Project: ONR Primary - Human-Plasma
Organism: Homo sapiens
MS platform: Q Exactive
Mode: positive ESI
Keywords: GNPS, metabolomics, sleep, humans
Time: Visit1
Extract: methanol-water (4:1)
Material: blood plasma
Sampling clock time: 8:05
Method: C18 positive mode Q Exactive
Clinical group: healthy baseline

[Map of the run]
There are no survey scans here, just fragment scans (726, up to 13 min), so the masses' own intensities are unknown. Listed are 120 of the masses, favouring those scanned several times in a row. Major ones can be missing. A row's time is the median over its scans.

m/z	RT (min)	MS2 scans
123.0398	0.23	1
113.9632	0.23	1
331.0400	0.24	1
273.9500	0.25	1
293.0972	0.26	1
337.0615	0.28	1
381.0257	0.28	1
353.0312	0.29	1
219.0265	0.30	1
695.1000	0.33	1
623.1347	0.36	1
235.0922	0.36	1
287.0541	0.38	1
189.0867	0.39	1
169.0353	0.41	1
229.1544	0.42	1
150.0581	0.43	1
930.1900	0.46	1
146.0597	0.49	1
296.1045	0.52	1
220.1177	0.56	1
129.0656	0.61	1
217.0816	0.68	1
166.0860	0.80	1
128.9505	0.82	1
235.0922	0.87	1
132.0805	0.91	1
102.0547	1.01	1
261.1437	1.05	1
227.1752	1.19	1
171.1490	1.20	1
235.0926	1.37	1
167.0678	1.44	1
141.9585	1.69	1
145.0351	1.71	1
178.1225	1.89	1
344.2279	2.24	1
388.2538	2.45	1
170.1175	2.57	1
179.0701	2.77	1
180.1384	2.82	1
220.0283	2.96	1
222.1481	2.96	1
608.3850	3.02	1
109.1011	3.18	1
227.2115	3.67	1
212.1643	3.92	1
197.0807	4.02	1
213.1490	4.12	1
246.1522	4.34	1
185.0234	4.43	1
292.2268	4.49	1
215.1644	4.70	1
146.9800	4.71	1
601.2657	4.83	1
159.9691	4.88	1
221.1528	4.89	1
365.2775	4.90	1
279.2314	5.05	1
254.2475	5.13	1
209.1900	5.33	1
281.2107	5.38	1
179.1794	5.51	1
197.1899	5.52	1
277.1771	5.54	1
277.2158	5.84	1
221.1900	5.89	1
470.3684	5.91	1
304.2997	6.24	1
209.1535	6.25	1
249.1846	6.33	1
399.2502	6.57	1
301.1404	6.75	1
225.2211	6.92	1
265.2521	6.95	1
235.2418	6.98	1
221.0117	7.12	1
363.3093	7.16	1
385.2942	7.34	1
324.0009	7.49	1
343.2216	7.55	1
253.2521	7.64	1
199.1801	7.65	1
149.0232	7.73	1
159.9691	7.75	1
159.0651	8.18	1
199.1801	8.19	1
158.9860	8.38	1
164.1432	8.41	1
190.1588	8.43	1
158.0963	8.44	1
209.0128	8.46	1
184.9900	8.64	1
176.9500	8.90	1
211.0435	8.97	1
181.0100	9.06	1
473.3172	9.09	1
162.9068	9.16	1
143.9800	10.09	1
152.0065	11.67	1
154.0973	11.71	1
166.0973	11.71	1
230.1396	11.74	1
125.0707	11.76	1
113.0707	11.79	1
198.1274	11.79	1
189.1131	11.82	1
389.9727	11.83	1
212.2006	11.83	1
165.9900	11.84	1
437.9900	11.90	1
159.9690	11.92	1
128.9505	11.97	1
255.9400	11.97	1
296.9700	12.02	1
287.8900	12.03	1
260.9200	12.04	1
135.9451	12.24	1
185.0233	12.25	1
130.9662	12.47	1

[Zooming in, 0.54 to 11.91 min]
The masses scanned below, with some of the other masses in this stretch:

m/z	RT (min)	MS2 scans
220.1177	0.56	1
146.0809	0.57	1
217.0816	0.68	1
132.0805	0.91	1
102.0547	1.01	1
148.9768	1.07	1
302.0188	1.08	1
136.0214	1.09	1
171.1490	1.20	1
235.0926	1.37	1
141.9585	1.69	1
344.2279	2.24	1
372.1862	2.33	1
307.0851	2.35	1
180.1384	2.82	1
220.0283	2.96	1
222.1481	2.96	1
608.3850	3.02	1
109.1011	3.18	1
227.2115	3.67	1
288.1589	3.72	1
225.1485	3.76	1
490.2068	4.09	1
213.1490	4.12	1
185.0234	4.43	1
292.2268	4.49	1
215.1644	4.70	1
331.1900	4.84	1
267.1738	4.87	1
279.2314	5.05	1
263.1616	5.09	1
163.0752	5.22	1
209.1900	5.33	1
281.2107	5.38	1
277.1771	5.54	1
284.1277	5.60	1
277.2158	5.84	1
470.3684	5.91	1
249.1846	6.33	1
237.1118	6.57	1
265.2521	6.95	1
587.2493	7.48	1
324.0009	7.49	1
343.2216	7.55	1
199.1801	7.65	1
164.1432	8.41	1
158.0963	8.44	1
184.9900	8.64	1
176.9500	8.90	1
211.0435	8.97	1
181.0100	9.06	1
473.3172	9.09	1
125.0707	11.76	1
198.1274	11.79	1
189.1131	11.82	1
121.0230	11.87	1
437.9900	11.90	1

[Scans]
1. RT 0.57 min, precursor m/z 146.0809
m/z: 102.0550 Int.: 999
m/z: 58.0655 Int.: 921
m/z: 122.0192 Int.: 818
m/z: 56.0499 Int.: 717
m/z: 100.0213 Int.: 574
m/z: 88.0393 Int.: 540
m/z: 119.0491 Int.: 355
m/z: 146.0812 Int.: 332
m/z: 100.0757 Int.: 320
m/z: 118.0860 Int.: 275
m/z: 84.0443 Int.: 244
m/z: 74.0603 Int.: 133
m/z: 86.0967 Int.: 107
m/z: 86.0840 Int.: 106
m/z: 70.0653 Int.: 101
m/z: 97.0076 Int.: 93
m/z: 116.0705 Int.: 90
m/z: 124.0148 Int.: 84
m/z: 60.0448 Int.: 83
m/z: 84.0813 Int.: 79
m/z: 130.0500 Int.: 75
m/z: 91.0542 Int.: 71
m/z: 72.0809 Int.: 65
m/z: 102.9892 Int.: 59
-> Ion formula C6H12NO3+; adduct and structure open. Confidence 0.97.
Fragment ions:
  56.0499 = C3H6N+
  58.0655 = C3H8N+
  60.0448 = C2H6NO+
  70.0653 = C4H8N+
  72.0809 = C4H10N+
  74.0603 = C3H8NO+
  84.0443 = C4H6NO+
  84.0813 = C5H10N+
  88.0393 = C3H6NO2+
  100.0757 = C5H10NO+
  102.0550 = C4H8NO2+
  116.0705 = C5H10NO2+
  118.0860 = C5H12NO2+
  130.0500 = C5H8NO3+
  146.0812 = precursor

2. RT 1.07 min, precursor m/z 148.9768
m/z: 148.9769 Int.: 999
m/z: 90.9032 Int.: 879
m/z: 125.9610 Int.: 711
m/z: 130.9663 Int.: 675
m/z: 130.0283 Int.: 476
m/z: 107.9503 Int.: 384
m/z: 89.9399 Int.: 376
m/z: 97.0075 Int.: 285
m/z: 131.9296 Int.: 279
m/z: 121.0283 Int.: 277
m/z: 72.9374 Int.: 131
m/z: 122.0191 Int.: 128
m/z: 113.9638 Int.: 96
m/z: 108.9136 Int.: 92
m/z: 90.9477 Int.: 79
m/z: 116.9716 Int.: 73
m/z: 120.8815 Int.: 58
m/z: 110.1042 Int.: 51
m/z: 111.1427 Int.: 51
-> Likely inorganic or metal-containing ion. Confidence 0.80.

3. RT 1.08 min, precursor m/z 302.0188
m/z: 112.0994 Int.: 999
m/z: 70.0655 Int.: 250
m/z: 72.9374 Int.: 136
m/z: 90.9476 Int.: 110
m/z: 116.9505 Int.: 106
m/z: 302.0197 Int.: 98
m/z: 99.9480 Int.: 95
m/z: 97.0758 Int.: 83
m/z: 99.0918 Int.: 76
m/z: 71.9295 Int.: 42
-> Low-mass fragments fit 99.0918 C5H11N2+, 97.0758 C5H9N2+, 70.0655 C4H8N+. Commonly read as 70.0655 (proline immonium), though other structures fit.

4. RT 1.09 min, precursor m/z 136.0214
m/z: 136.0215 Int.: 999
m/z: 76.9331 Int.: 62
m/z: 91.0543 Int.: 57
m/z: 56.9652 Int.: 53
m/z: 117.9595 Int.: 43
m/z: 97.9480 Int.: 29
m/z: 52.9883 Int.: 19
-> Likely inorganic or metal-containing ion. Confidence 0.80.

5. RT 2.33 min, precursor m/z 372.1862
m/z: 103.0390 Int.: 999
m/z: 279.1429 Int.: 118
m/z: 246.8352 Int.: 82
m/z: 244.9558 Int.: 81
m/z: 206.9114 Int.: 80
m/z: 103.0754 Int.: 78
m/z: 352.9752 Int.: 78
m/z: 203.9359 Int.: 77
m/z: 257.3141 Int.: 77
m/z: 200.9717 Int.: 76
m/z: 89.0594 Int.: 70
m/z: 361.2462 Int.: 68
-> Tentative composition C14H30NO10+. Confidence 0.55.
Fragment ions:
  89.0594 = C4H9O2+
  103.0390 = C4H7O3+
  103.0754 = C5H11O2+
  279.1429 = C12H23O7+
Ranked candidates for C14H26O10 [M+NH4]+:
  O=C(O)OCCCOCCOCCOCCOCCCOC(=O)O, p=0.12
  none of these, p=0.88

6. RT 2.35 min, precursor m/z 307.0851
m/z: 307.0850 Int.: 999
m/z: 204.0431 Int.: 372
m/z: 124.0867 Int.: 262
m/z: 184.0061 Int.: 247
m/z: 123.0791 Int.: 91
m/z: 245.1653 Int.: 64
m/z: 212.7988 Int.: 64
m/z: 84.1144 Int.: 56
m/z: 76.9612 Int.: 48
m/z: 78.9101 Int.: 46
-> Ion C13H15N4O3S+, likely [M+H]+ of C13H14N4O3S; structure open. Confidence 0.93.
Fragment ions:
  123.0791 = C6H9N3+•
  124.0867 = C6H10N3+
  184.0061 = C7H6NO3S+
  204.0431 = C6H10N3O3S+
  307.0850 = precursor
Ranked candidates for C13H14N4O3S [M+H]+:
  Cc1cc(C)nc(NS(=O)(=O)c2ccc(NC=O)cc2)n1, p=0.45
  formylsulfamethin, Cc1cc(NS(=O)(=O)c2ccc(NC=O)cc2)nc(C)n1, p=0.11
  C=Nc1ccc(S(=O)(=O)Nc2nc(C)cc(C)n2)cc1O (in silico), p=0.03
  none of these, p=0.41

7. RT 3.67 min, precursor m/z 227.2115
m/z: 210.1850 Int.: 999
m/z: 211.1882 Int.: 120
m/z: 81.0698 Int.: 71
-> Ion formula C13H27N2O+; adduct and structure open. Confidence 0.95.
Fragment ions:
  81.0698 = C6H9+
  210.1850 = C13H24NO+

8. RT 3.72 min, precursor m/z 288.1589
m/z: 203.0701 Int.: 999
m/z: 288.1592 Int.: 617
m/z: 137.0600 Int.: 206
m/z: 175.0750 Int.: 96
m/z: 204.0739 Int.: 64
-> Ion formula C17H22NO3+; adduct and structure open. Confidence 1.00.
Fragment ions:
  137.0600 = C8H9O2+
  175.0750 = C11H11O2+
  203.0701 = C12H11O3+
  288.1592 = precursor

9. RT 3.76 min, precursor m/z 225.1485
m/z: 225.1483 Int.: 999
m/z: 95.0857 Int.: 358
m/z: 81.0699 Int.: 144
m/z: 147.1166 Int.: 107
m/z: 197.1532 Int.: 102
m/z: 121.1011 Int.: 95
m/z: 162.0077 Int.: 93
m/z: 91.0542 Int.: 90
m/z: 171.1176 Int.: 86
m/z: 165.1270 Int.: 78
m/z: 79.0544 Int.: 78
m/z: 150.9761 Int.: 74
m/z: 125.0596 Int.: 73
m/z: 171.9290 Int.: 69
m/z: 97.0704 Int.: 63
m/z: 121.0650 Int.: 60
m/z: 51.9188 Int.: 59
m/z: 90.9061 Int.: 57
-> Ion formula C13H21O3+; adduct and structure open. Confidence 0.93.
Fragment ions:
  79.0544 = C6H7+
  81.0699 = C6H9+
  91.0542 = C7H7+
  95.0857 = C7H11+
  121.0650 = C8H9O+
  121.1011 = C9H13+
  125.0596 = C7H9O2+
  147.1166 = C11H15+
  165.1270 = C11H17O+
  171.1176 = C13H15+
  197.1532 = C12H21O2+
  225.1483 = precursor
Ranked candidates for C13H20O3 [M+H]+:
  CC(=O)OCC1OC12C1CCC(C1)C2(C)C, p=0.07
  COC(=O)C1(C(C)C)OC12CCCC1CC12, p=0.03
  none of these, p=0.90

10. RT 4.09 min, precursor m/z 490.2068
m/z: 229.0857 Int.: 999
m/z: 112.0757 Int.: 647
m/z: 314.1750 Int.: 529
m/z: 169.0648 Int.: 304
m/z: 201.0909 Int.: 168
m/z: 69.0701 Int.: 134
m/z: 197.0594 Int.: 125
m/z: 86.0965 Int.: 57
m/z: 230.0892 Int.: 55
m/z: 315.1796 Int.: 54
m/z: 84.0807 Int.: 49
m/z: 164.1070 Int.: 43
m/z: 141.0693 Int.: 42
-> Tentative composition C25H32NO9+. Confidence 0.89.
Fragment ions:
  69.0701 = C5H9+
  84.0807 = C5H10N+
  86.0965 = C5H12N+
  112.0757 = C6H10NO+
  141.0693 = C11H9+
  164.1070 = C10H14NO+
  169.0648 = C12H9O+
  197.0594 = C13H9O2+
  201.0909 = C13H13O2+
  229.0857 = C14H13O3+
  314.1750 = C19H24NO3+

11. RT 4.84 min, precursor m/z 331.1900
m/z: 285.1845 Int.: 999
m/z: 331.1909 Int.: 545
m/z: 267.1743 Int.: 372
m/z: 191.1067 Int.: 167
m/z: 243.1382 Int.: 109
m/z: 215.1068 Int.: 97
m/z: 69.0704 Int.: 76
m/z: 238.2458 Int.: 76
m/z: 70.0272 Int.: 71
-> Ion formula C20H27O4+; adduct and structure open. Confidence 1.00. Likely class: Prenol lipids.
Fragment ions:
  69.0704 = C5H9+
  191.1067 = C12H15O2+
  215.1068 = C14H15O2+
  243.1382 = C16H19O2+
  267.1743 = C19H23O+
  285.1845 = C19H25O2+
  331.1909 = precursor

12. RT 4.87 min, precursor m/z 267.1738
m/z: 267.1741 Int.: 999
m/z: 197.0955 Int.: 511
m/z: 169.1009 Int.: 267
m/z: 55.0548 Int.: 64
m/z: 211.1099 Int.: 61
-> Ion formula C19H23O+; adduct and structure open. Confidence 0.97.
Fragment ions:
  55.0548 = C4H7+
  169.1009 = C13H13+
  197.0955 = C14H13O+
  267.1741 = precursor
Ranked candidates for C19H22O [M+H]+:
  4-methyl-2-[4-(2-methylbutan-2-yl)phenyl]benzaldehyde, CCC(C)(C)c1ccc(-c2cc(C)ccc2C=O)cc1, p=0.06
  CC1COc2c1ccc1c3c(ccc21)C(C)(C)CCC3, p=0.05
  Cc1ccc2c3c(cc4c2c1CCO4)C(C)(C)CCC3, p=0.03
  none of these, p=0.86

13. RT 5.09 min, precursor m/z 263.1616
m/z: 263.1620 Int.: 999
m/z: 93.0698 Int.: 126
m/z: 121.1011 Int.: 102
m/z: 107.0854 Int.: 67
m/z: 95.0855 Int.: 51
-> Ion formula C14H24NaO3+; adduct and structure open. This ion alone may not settle the call. Confidence 0.95.
Fragment ions:
  93.0698 = C7H9+
  95.0855 = C7H11+
  107.0854 = C8H11+
  121.1011 = C9H13+
  263.1620 = precursor

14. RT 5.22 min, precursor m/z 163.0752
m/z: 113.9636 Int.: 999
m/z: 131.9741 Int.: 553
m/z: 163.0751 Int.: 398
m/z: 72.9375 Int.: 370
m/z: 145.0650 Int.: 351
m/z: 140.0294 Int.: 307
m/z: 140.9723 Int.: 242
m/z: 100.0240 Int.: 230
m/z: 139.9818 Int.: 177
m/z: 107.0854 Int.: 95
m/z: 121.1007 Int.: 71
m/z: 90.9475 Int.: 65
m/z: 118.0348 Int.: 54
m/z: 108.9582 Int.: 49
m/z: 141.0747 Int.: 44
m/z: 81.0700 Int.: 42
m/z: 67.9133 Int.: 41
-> Tentative composition C10H11O2+. Much of the strong signal is not assigned to this ion.

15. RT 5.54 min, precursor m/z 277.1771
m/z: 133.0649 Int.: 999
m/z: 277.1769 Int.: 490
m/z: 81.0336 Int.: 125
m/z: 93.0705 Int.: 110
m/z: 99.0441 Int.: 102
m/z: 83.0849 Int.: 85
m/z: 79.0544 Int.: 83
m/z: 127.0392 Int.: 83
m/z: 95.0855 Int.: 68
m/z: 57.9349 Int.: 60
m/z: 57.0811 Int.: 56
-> Tentative composition C15H26NaO3+. This ion alone may not settle the call. Confidence 0.84.
Fragment ions:
  79.0544 = C6H7+
  81.0336 = C5H5O+
  83.0849 = C6H11+
  93.0705 = C7H9+
  95.0855 = C7H11+
  99.0441 = C5H7O2+
  127.0392 = C6H7O3+
  133.0649 = C9H9O+
  277.1769 = precursor

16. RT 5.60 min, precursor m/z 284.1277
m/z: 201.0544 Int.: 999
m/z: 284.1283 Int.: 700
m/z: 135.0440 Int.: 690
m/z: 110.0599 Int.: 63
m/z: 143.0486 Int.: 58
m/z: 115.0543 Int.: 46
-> Ion formula C17H18NO3+; adduct and structure open. Confidence 1.00.
Fragment ions:
  110.0599 = C6H8NO+
  115.0543 = C9H7+
  135.0440 = C8H7O2+
  143.0486 = C10H7O+
  201.0544 = C12H9O3+
  284.1283 = precursor

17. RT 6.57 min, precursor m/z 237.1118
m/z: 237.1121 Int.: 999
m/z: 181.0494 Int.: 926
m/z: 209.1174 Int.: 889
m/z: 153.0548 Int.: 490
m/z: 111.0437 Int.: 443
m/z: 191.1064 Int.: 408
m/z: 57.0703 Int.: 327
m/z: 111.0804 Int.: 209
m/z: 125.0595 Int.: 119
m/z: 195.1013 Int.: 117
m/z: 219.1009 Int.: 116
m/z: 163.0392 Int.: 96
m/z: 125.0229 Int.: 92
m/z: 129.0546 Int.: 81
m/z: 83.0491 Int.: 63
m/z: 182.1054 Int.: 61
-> Ion formula C13H17O4+; adduct and structure open. Confidence 0.99.
Fragment ions:
  57.0703 = C4H9+
  83.0491 = C5H7O+
  111.0437 = C6H7O2+
  111.0804 = C7H11O+
  125.0229 = C6H5O3+
  125.0595 = C7H9O2+
  129.0546 = C6H9O3+
  153.0548 = C8H9O3+
  163.0392 = C9H7O3+
  181.0494 = C9H9O4+
  191.1064 = C12H15O2+
  195.1013 = C11H15O3+
  209.1174 = C12H17O3+
  219.1009 = C13H15O3+
  237.1121 = precursor

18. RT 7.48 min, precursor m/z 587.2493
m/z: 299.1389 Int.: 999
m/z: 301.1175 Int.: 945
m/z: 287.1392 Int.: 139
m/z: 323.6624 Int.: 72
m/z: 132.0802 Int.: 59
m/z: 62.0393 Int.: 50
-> Ion C32H35N4O7+, likely [M+H]+ of C32H34N4O7; structure open. Confidence 0.96.
Fragment ions:
  132.0802 = C9H10N+
  287.1392 = C16H19N2O3+
  299.1389 = C17H19N2O3+
  301.1175 = C16H17N2O4+

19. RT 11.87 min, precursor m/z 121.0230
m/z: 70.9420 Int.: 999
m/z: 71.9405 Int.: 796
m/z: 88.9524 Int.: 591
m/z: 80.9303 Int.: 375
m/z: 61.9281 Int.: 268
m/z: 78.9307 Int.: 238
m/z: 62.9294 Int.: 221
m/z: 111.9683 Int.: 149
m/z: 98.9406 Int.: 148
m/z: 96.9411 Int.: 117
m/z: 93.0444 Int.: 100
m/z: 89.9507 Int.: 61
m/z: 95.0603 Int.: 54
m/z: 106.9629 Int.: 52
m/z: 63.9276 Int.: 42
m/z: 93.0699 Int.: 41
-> Likely inorganic or metal-containing ion. Confidence 0.80.

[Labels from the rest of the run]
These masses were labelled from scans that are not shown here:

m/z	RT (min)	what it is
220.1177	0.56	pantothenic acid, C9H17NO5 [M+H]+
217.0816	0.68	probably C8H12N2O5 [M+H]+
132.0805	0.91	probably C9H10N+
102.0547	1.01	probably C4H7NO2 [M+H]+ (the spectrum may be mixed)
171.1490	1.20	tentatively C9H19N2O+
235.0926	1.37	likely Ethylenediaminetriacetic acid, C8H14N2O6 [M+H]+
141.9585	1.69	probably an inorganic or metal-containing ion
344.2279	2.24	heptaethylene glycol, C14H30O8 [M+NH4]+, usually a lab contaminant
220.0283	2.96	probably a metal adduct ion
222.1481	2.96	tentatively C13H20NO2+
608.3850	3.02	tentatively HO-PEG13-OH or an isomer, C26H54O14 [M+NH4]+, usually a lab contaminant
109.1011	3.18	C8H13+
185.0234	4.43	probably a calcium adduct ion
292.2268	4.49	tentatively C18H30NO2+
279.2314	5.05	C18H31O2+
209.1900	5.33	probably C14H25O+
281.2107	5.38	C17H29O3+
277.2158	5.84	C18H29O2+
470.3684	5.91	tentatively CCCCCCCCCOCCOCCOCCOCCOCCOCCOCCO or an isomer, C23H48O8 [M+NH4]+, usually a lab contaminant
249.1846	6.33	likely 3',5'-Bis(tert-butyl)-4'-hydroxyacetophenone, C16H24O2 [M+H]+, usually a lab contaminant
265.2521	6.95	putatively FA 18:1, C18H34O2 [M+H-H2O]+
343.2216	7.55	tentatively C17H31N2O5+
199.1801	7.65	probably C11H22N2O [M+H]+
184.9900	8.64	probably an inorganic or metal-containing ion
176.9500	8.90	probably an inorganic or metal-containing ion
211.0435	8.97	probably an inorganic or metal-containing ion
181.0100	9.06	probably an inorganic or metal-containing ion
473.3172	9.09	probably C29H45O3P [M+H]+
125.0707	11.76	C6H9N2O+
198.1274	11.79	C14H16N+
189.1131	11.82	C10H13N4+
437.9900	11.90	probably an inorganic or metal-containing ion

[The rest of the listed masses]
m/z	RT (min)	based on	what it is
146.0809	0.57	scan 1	C6H12NO3+
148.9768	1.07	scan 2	probably an inorganic or metal-containing ion
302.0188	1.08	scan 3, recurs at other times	no label (perhaps background, or a peak's tail)
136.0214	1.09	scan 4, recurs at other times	probably an inorganic or metal-containing ion (perhaps background, or a peak's tail)
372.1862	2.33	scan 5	tentatively C14H30NO10+
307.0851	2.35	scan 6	probably C13H14N4O3S [M+H]+
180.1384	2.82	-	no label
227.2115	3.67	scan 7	C13H27N2O+
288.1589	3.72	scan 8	C17H22NO3+
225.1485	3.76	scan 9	C13H21O3+
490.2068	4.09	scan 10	tentatively C25H32NO9+
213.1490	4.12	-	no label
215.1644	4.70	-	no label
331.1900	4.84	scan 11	C20H27O4+
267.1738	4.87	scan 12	C19H23O+
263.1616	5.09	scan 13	probably C14H24NaO3+
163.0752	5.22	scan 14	tentatively C10H11O2+ (the spectrum may be mixed)
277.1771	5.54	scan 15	tentatively C15H26NaO3+
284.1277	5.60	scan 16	C17H18NO3+
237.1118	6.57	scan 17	C13H17O4+
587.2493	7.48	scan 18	probably C32H34N4O7 [M+H]+
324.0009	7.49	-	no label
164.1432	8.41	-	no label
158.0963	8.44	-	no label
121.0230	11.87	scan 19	probably an inorganic or metal-containing ion